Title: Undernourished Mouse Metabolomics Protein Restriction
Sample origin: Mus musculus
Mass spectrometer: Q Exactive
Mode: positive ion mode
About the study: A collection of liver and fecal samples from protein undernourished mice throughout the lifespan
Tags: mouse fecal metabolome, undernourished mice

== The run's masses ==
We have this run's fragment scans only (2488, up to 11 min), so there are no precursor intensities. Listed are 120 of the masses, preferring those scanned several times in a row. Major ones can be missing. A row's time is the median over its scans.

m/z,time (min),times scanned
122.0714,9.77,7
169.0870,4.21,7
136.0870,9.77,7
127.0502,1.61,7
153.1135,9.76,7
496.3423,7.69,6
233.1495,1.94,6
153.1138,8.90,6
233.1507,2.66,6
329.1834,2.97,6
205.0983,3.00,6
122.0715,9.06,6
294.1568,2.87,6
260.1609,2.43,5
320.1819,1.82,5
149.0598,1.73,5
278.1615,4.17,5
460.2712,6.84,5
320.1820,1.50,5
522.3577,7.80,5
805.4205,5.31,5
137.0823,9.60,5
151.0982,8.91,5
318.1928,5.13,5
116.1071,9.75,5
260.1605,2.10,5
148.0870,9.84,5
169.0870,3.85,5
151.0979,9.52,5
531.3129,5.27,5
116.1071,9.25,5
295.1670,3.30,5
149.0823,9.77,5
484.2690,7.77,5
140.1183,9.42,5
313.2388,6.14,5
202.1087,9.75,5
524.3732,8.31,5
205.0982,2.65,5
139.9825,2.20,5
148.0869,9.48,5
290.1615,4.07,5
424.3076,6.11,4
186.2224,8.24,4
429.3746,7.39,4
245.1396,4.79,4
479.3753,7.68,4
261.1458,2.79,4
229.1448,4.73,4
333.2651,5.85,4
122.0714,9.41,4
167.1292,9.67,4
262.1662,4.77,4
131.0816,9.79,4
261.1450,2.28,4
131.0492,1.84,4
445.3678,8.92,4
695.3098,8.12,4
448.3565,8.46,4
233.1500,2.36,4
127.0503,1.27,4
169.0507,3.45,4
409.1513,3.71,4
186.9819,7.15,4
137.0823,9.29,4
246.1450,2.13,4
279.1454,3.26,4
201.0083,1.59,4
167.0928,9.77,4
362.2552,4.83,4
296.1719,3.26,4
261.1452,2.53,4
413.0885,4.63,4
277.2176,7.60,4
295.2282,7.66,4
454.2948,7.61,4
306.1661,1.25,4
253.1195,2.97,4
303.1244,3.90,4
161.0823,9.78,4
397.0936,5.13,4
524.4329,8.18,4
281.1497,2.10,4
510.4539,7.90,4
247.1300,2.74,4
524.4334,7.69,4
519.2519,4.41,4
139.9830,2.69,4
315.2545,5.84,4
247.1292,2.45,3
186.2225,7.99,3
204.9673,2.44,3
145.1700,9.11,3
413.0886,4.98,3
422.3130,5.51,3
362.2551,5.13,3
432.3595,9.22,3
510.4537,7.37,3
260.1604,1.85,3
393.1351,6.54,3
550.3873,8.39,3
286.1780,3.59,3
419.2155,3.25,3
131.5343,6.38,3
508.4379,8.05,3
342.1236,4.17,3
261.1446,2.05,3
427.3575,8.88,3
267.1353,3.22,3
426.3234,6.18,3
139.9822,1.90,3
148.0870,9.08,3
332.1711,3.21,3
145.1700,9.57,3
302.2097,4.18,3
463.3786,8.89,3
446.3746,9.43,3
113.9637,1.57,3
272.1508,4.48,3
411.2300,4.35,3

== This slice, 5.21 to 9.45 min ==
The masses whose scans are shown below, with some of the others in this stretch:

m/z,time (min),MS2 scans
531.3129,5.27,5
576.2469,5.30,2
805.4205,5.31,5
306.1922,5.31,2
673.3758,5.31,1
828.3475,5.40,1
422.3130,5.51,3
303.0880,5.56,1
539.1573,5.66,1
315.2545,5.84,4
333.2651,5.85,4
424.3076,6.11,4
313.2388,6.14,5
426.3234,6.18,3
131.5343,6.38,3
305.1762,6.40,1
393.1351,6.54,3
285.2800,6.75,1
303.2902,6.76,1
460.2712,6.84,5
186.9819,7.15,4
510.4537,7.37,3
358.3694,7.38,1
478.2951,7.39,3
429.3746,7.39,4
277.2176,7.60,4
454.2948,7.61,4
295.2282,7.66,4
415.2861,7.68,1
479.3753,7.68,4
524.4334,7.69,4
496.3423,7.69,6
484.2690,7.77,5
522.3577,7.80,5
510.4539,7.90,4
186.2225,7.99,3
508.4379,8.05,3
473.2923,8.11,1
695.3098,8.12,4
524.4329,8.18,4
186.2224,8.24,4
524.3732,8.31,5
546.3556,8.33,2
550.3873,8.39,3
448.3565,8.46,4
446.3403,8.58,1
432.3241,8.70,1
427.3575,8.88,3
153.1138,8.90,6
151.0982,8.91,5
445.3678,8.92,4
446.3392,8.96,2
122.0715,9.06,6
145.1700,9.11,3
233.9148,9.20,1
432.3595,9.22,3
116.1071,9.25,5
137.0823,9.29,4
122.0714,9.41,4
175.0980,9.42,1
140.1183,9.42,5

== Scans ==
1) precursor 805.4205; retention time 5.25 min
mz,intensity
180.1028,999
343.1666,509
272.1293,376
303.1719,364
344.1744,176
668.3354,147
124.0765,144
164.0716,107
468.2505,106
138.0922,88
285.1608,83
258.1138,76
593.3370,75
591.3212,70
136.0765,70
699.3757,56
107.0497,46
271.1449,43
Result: Fragments with one fitting formula: 138.0922 C8H12NO+, 136.0765 C8H10NO+, 124.0765 C7H10NO+.

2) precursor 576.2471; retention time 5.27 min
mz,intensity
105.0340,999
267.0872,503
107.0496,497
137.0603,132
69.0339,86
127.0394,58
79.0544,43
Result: Ion formula probably C29H38NO11+. (p = 0.69).
Peak formulas, by exact mass: 69.0339 C4H5O+; 79.0544 C6H7+; 105.0340 C7H5O+; 107.0496 C7H7O+; 127.0394 C6H7O3+; 137.0603 C8H9O2+; 267.0872 C13H15O6+

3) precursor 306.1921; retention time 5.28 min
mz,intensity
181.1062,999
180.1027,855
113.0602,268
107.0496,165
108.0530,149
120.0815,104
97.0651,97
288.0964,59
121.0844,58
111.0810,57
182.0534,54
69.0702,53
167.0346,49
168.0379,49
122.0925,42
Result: Ion formula probably C14H28NO6+. This scan alone may not settle the call.

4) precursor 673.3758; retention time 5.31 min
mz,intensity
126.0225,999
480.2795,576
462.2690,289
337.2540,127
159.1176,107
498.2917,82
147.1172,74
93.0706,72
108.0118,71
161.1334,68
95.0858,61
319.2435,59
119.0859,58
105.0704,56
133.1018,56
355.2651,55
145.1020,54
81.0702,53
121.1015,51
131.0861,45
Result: Ion formula probably C33H57N2O10S+. (p = 0.69). Class: Steroids and steroid derivatives.
Peak formulas, by exact mass: 81.0702 C6H9+; 93.0706 C7H9+; 95.0858 C7H11+; 105.0704 C8H9+; 108.0118 C2H6NO2S+; 119.0859 C9H11+; 121.1015 C9H13+; 126.0225 C2H8NO3S+; 131.0861 C10H11+; 133.1018 C10H13+; 145.1020 C11H13+; 147.1172 C11H15+; 159.1176 C12H15+; 161.1334 C12H17+; 355.2651 C24H35O2+; 498.2917 C26H44NO6S+ loss of C7H13NO4

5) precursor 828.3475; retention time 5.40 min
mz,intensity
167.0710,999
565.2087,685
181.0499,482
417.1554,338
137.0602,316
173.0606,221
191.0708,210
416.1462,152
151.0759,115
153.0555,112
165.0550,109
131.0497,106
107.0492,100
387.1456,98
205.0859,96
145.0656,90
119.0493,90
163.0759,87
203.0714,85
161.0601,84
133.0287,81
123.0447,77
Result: C42H54NO16+; most likely C42H50O16 as [M+NH4]+. No structure assigned. (p = 0.96).
Ranked candidates for C42H50O16 [M+NH4]+: COc1cc(C(O)C(CO)Oc2ccc(C(O)C(CO)Oc3c(OC)cc(C4OCC5C(c6cc(OC)c(O)c(OC)c6)OCC45)cc3OC)cc2OC)ccc1O: 0.20; COc1cc(C(O)C(CO)Oc2c(OC)cc(C3OCC4C(c5cc(OC)c(OC(CO)C(O)c6ccc(O)c(OC)c6)c(OC)c5)OCC34)cc2OC)ccc1O: 0.07; Phyllostadimer A, COc1cc(C(O)C2COC(c3cc(OC)c(O)c(OC)c3)C(C3COC(C(O)c4ccc(O)c(OC)c4)COC3c3cc(OC)c(O)c(OC)c3)CO2)ccc1O: 0.03; none of these: 0.70
Peak formulas, by exact mass: 107.0492 C7H7O+; 119.0493 C8H7O+; 123.0447 C7H7O2+; 131.0497 C9H7O+; 133.0287 C8H5O2+; 137.0602 C8H9O2+; 145.0656 C10H9O+; 151.0759 C9H11O2+; 153.0555 C8H9O3+; 161.0601 C10H9O2+; 163.0759 C10H11O2+; 165.0550 C9H9O3+; 167.0710 C9H11O3+; 173.0606 C11H9O2+; 181.0499 C9H9O4+; 191.0708 C11H11O3+; 203.0714 C12H11O3+; 205.0859 C12H13O3+; 387.1456 C21H23O7+; 416.1462 C32H18N+; 417.1554 C22H25O8+; 565.2087 C31H33O10+

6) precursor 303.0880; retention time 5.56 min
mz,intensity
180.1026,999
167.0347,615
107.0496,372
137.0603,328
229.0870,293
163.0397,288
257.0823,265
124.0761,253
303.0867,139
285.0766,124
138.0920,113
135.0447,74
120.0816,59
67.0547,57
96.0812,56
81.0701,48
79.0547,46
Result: Ion formula C16H15O6+; adduct and structure open. (p = 1.00).
Peak formulas, by exact mass: 67.0547 C5H7+; 79.0547 C6H7+; 81.0701 C6H9+; 107.0496 C7H7O+ loss of C9H8O5; 135.0447 C8H7O2+ loss of C8H8O4; 137.0603 C8H9O2+ loss of C8H6O4; 163.0397 C9H7O3+ loss of C7H8O3; 167.0347 C8H7O4+ loss of C8H8O2; 229.0870 C14H13O3+ loss of C2H2O3; 257.0823 C15H13O4+ loss of CH2O2; 285.0766 C16H13O5+ loss of H2O; 303.0867 precursor

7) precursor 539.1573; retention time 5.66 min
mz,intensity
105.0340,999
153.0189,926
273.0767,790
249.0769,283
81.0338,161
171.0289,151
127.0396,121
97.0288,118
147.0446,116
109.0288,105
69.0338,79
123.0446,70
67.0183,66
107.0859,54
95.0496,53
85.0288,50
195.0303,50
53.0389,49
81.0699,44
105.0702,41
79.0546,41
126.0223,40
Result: [M+H]+ of C28H26O11; probably O=C(OCC1OC(Oc2cc(O)c3c(c2)OC(c2ccc(O)cc2)CC3=O)C(O)C(O)C1O)c1ccccc1 or a near isomer. (p = 0.72).
Peak formulas, by exact mass: 53.0389 C4H5+; 67.0183 C4H3O+; 69.0338 C4H5O+; 79.0546 C6H7+; 81.0338 C5H5O+; 81.0699 C6H9+; 85.0288 C4H5O2+; 95.0496 C6H7O+; 97.0288 C5H5O2+; 105.0340 C7H5O+; 105.0702 C8H9+; 107.0859 C8H11+; 109.0288 C6H5O2+; 123.0446 C7H7O2+; 127.0396 C6H7O3+; 147.0446 C9H7O2+; 153.0189 C7H5O4+; 171.0289 C7H7O5+; 195.0303 C9H7O5+; 249.0769 C13H13O5+; 273.0767 C15H13O5+

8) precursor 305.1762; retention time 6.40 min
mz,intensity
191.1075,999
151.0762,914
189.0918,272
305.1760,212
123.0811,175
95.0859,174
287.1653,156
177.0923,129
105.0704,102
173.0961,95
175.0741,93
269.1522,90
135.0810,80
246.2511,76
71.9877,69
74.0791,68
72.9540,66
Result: Ion formula probably C18H25O4+. (p = 0.67).
Peak formulas, by exact mass: 95.0859 C7H11+; 105.0704 C8H9+; 123.0811 C8H11O+ loss of C10H14O3; 135.0810 C9H11O+ loss of C9H14O3; 151.0762 C9H11O2+ loss of C9H14O2; 173.0961 C12H13O+ loss of C6H12O3; 177.0923 C11H13O2+ loss of C7H12O2; 189.0918 C12H13O2+ loss of C6H12O2; 191.1075 C12H15O2+ loss of C6H10O2; 287.1653 C18H23O3+ loss of H2O; 305.1760 precursor

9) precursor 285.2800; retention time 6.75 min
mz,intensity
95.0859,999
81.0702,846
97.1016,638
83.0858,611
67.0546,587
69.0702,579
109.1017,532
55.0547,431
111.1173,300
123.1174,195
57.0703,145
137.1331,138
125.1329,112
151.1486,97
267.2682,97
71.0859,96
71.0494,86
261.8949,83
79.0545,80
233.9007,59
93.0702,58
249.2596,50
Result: Ion formula C18H37O2+; adduct and structure open. (p = 1.00).
Peak formulas, by exact mass: 55.0547 C4H7+; 57.0703 C4H9+; 67.0546 C5H7+; 69.0702 C5H9+; 71.0494 C4H7O+; 71.0859 C5H11+; 79.0545 C6H7+; 81.0702 C6H9+; 83.0858 C6H11+; 93.0702 C7H9+; 95.0859 C7H11+; 97.1016 C7H13+ loss of C11H24O2; 109.1017 C8H13+; 111.1173 C8H15+ loss of C10H22O2; 123.1174 C9H15+; 125.1329 C9H17+ loss of C9H20O2; 137.1331 C10H17+; 151.1486 C11H19+; 249.2596 C18H33+ loss of 2 H2O; 267.2682 C18H35O+ loss of H2O

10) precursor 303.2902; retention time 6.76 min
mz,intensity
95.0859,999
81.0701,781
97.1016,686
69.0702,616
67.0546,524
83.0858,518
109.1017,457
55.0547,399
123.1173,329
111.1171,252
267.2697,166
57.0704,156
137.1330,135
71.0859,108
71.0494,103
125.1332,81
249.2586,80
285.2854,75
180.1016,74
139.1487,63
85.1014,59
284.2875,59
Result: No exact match. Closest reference: 9,10-Dihydroxystearic acid, CCCCCCCCC(O)C(O)CCCCCCCC(=O)O ([M+H-H2O]+ 299.2581), shifted by +4.0313 (+H4). Ion formula C18H39O3+. Suggests four more hydrogens. The formula is firmer than the structure.
Peak formulas, by exact mass: 55.0547 C4H7+; 57.0704 C4H9+; 67.0546 C5H7+; 69.0702 C5H9+; 71.0859 C5H11+; 81.0701 C6H9+; 83.0858 C6H11+; 85.1014 C6H13+; 95.0859 C7H11+; 97.1016 C7H13+; 109.1017 C8H13+; 111.1171 C8H15+; 123.1173 C9H15+; 137.1330 C10H17+; 249.2586 C18H33+ loss of 3 H2O; 267.2697 C18H35O+ loss of 2 H2O

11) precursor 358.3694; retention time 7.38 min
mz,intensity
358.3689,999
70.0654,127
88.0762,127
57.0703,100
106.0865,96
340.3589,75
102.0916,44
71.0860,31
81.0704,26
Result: Ion formula C22H48NO2+; adduct and structure open. (p = 1.00).
Peak formulas, by exact mass: 57.0703 C4H9+; 71.0860 C5H11+; 81.0704 C6H9+; 340.3589 C22H46NO+ loss of H2O; 358.3689 precursor

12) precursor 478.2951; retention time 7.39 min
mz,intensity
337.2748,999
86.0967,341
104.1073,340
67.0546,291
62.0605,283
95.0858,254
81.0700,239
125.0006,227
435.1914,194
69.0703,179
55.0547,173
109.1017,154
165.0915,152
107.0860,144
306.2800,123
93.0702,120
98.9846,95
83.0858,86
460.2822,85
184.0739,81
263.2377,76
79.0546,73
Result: Ion formula C23H45NO7P+; adduct and structure open. (p = 1.00).
Peak formulas, by exact mass: 55.0547 C4H7+; 62.0605 C2H8NO+; 67.0546 C5H7+; 69.0703 C5H9+; 79.0546 C6H7+; 81.0700 C6H9+; 83.0858 C6H11+; 86.0967 C5H12N+; 93.0702 C7H9+; 95.0858 C7H11+; 98.9846 H4O4P+; 104.1073 C5H14NO+; 107.0860 C8H11+; 109.1017 C8H13+; 125.0006 C2H6O4P+; 165.0915 C10H13O2+; 184.0739 C5H15NO4P+; 263.2377 C18H31O+; 306.2800 C20H36NO+ loss of C3H9O6P; 337.2748 C21H37O3+ loss of C2H8NO4P; 460.2822 C23H43NO6P+ loss of H2O

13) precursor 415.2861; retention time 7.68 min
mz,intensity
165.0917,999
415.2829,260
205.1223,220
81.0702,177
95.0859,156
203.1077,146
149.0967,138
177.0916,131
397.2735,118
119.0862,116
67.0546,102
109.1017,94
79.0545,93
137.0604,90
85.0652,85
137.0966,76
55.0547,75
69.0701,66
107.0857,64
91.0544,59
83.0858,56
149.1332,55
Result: Ion formula C26H39O4+; adduct and structure open. (p = 1.00).
Peak formulas, by exact mass: 55.0547 C4H7+; 67.0546 C5H7+; 69.0701 C5H9+; 79.0545 C6H7+; 81.0702 C6H9+; 83.0858 C6H11+; 85.0652 C5H9O+; 91.0544 C7H7+; 95.0859 C7H11+; 107.0857 C8H11+; 109.1017 C8H13+; 119.0862 C9H11+; 137.0604 C8H9O2+; 137.0966 C9H13O+; 149.0967 C10H13O+; 149.1332 C11H17+; 165.0917 C10H13O2+; 177.0916 C11H13O2+; 203.1077 C13H15O2+; 205.1223 C13H17O2+; 397.2735 C26H37O3+ loss of H2O; 415.2829 precursor

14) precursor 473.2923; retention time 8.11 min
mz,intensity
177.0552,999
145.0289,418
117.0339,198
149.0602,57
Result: Ion formula C28H41O6+; adduct and structure open. (p = 0.99).
Peak formulas, by exact mass: 117.0339 C8H5O+; 145.0289 C9H5O2+; 149.0602 C9H9O2+; 177.0552 C10H9O3+

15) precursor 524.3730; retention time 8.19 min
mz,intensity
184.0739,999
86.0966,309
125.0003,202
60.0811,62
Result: [M+H]+ of LPC 18:0, C26H54NO7P (rule-based lipid annotation). The spectrum gives chain length, not branching or attachment site.
Peak formulas, by exact mass: 60.0811 C3H10N+; 86.0966 C5H12N+; 125.0003 C2H6O4P+; 184.0739 C5H15NO4P+

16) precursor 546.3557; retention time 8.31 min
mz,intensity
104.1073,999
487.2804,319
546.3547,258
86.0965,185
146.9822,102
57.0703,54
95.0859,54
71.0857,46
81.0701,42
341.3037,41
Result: Appears at about the same time as scan 15, and the two masses fit one molecule, C26H54NO7P, as [M+H]+ there and [M+Na]+ here. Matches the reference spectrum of LPC 18:0: C26H54NO7P, ion [M+Na]+. The spectrum gives chain length, not branching or attachment site.
Peak formulas, by exact mass: 57.0703 C4H9+; 71.0857 C5H11+; 81.0701 C6H9+; 86.0965 C5H12N+; 95.0859 C7H11+; 104.1073 C5H14NO+; 146.9822 C2H5NaO4P+; 487.2804 C23H45NaO7P+ loss of C3H9N; 546.3547 precursor

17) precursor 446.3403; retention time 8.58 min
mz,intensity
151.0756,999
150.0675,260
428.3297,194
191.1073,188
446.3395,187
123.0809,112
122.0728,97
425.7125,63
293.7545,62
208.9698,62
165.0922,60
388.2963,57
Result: Formula C26H43N3O3 ([M+H]+), rings plus double bonds: 7. No structure assigned.
Peak formulas, by exact mass: 123.0809 C8H11O+; 150.0675 C7H8N3O+; 151.0756 C9H11O2+; 165.0922 C10H13O2+; 191.1073 C12H15O2+; 388.2963 C23H38N3O2+ loss of C3H6O; 428.3297 C26H42N3O2+ loss of H2O; 446.3395 precursor

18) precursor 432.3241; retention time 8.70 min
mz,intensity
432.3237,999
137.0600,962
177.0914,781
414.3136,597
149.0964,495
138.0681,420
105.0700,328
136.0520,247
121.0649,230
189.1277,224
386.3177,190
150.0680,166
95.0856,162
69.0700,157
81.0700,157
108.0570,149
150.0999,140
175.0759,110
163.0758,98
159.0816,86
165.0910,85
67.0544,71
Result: Level 4: C25H41N3O3 | [M+H]+.
Peak formulas, by exact mass: 67.0544 C5H7+; 69.0700 C5H9+; 81.0700 C6H9+; 95.0856 C7H11+; 105.0700 C8H9+; 108.0570 C7H8O+•; 121.0649 C8H9O+; 137.0600 C8H9O2+; 138.0681 C8H10O2+•; 149.0964 C10H13O+; 150.0680 C9H10O2+•; 159.0816 C11H11O+; 163.0758 C10H11O2+; 165.0910 C10H13O2+; 175.0759 C11H11O2+; 177.0914 C11H13O2+; 189.1277 C13H17O+; 386.3177 C24H40N3O+ loss of CH2O2; 414.3136 C25H40N3O2+ loss of H2O; 432.3237 precursor

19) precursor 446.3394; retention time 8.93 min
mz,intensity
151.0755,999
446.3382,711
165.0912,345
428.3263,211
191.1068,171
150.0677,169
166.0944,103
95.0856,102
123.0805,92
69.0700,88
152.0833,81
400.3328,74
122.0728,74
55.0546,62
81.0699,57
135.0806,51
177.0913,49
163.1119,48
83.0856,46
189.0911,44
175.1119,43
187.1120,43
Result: Formula C26H43N3O3 ([M+H]+), rings plus double bonds: 7. No structure assigned.
Peak formulas, by exact mass: 55.0546 C4H7+; 69.0700 C5H9+; 81.0699 C6H9+; 83.0856 C6H11+; 95.0856 C7H11+; 123.0805 C8H11O+; 135.0806 C9H11O+; 151.0755 C9H11O2+; 163.1119 C11H15O+; 165.0912 C10H13O2+; 175.1119 C12H15O+; 177.0913 C11H13O2+; 187.1120 C13H15O+; 189.0911 C12H13O2+; 191.1068 C12H15O2+; 400.3328 C25H42N3O+ loss of CH2O2; 446.3382 precursor

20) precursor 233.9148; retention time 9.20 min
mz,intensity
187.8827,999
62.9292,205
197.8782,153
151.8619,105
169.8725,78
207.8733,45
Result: Likely inorganic or metal-containing ion. (p = 0.65)

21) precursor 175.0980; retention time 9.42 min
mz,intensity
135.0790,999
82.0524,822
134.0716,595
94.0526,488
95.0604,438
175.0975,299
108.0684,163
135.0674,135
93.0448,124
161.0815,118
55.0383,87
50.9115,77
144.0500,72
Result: Ion formula probably C9H11N4+. (p = 0.81).
Peak formulas, by exact mass: 93.0448 C5H5N2+ loss of C4H6N2; 94.0526 C5H6N2+•; 95.0604 C5H7N2+ loss of C4H4N2; 108.0684 C6H8N2+•; 134.0716 C7H8N3+ loss of C2H3N; 135.0674 C6H7N4+ loss of C3H4; 135.0790 C7H9N3+•; 175.0975 precursor

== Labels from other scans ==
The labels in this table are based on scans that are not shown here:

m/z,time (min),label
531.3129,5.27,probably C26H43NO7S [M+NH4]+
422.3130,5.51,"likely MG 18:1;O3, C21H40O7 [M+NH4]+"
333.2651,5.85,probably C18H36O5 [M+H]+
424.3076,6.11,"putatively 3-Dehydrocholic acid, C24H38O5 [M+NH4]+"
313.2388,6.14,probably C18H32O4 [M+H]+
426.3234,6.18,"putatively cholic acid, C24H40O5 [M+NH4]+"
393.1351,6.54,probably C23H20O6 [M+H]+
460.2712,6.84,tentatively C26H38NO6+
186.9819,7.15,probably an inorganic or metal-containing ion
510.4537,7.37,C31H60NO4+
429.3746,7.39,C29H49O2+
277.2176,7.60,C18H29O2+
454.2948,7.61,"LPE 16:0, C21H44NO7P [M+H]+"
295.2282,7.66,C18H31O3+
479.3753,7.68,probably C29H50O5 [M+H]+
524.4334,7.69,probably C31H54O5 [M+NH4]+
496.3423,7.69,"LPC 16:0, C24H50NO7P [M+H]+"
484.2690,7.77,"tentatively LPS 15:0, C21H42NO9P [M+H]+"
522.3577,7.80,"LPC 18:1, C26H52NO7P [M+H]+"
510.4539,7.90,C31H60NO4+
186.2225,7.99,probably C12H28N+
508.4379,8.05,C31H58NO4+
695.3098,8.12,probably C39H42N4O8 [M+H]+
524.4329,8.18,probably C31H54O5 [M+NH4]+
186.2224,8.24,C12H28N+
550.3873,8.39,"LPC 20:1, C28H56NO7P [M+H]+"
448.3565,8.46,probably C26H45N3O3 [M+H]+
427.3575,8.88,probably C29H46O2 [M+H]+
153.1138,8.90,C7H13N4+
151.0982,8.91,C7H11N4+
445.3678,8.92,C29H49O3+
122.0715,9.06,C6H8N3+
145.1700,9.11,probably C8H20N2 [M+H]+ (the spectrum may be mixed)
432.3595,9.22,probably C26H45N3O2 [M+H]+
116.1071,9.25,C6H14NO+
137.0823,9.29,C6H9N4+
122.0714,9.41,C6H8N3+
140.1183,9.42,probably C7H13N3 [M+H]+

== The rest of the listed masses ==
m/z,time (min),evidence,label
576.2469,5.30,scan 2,tentatively C29H38NO11+
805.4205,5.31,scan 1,no label
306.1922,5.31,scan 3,tentatively C14H28NO6+
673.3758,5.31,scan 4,tentatively C33H57N2O10S+
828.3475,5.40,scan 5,probably C42H50O16 [M+NH4]+
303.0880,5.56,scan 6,C16H15O6+
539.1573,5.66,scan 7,"likely O=C(OCC1OC(Oc2cc(O)c3c(c2)OC(c2ccc(O)cc2)CC3=O)C(O)C(O)C1O)c1ccccc1 or an isomer, C28H26O11 [M+H]+"
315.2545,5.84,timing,probably [M+H-H2O]+ of the molecule that gives 333.2651 (C18H36O5)
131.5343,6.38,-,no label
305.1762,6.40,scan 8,tentatively C18H25O4+
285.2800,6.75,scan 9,C18H37O2+
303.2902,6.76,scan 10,C18H39O3+
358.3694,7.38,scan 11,C22H48NO2+
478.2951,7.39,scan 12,C23H45NO7P+
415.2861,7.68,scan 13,C26H39O4+
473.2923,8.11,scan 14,C28H41O6+
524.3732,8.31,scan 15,"LPC 18:0, C26H54NO7P [M+H]+"
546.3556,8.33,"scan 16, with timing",probably [M+Na]+ of the molecule that gives 524.3732 (LPC 18:0)
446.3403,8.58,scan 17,probably C26H43N3O3 [M+H]+
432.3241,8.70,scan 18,probably C25H41N3O3 [M+H]+
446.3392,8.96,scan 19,probably C26H43N3O3 [M+H]+
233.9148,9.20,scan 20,probably an inorganic or metal-containing ion
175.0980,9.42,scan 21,tentatively C9H11N4+

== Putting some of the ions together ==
- At 5.85 min, 2 masses probably come from one molecule, C18H36O5: 333.2651 [M+H]+ and 315.2545 [M+H-H2O]+.
- At 8.31 min, 2 masses probably come from one molecule, LPC 18:0 (C26H54NO7P): 524.3732 [M+H]+ and 546.3556 [M+Na]+.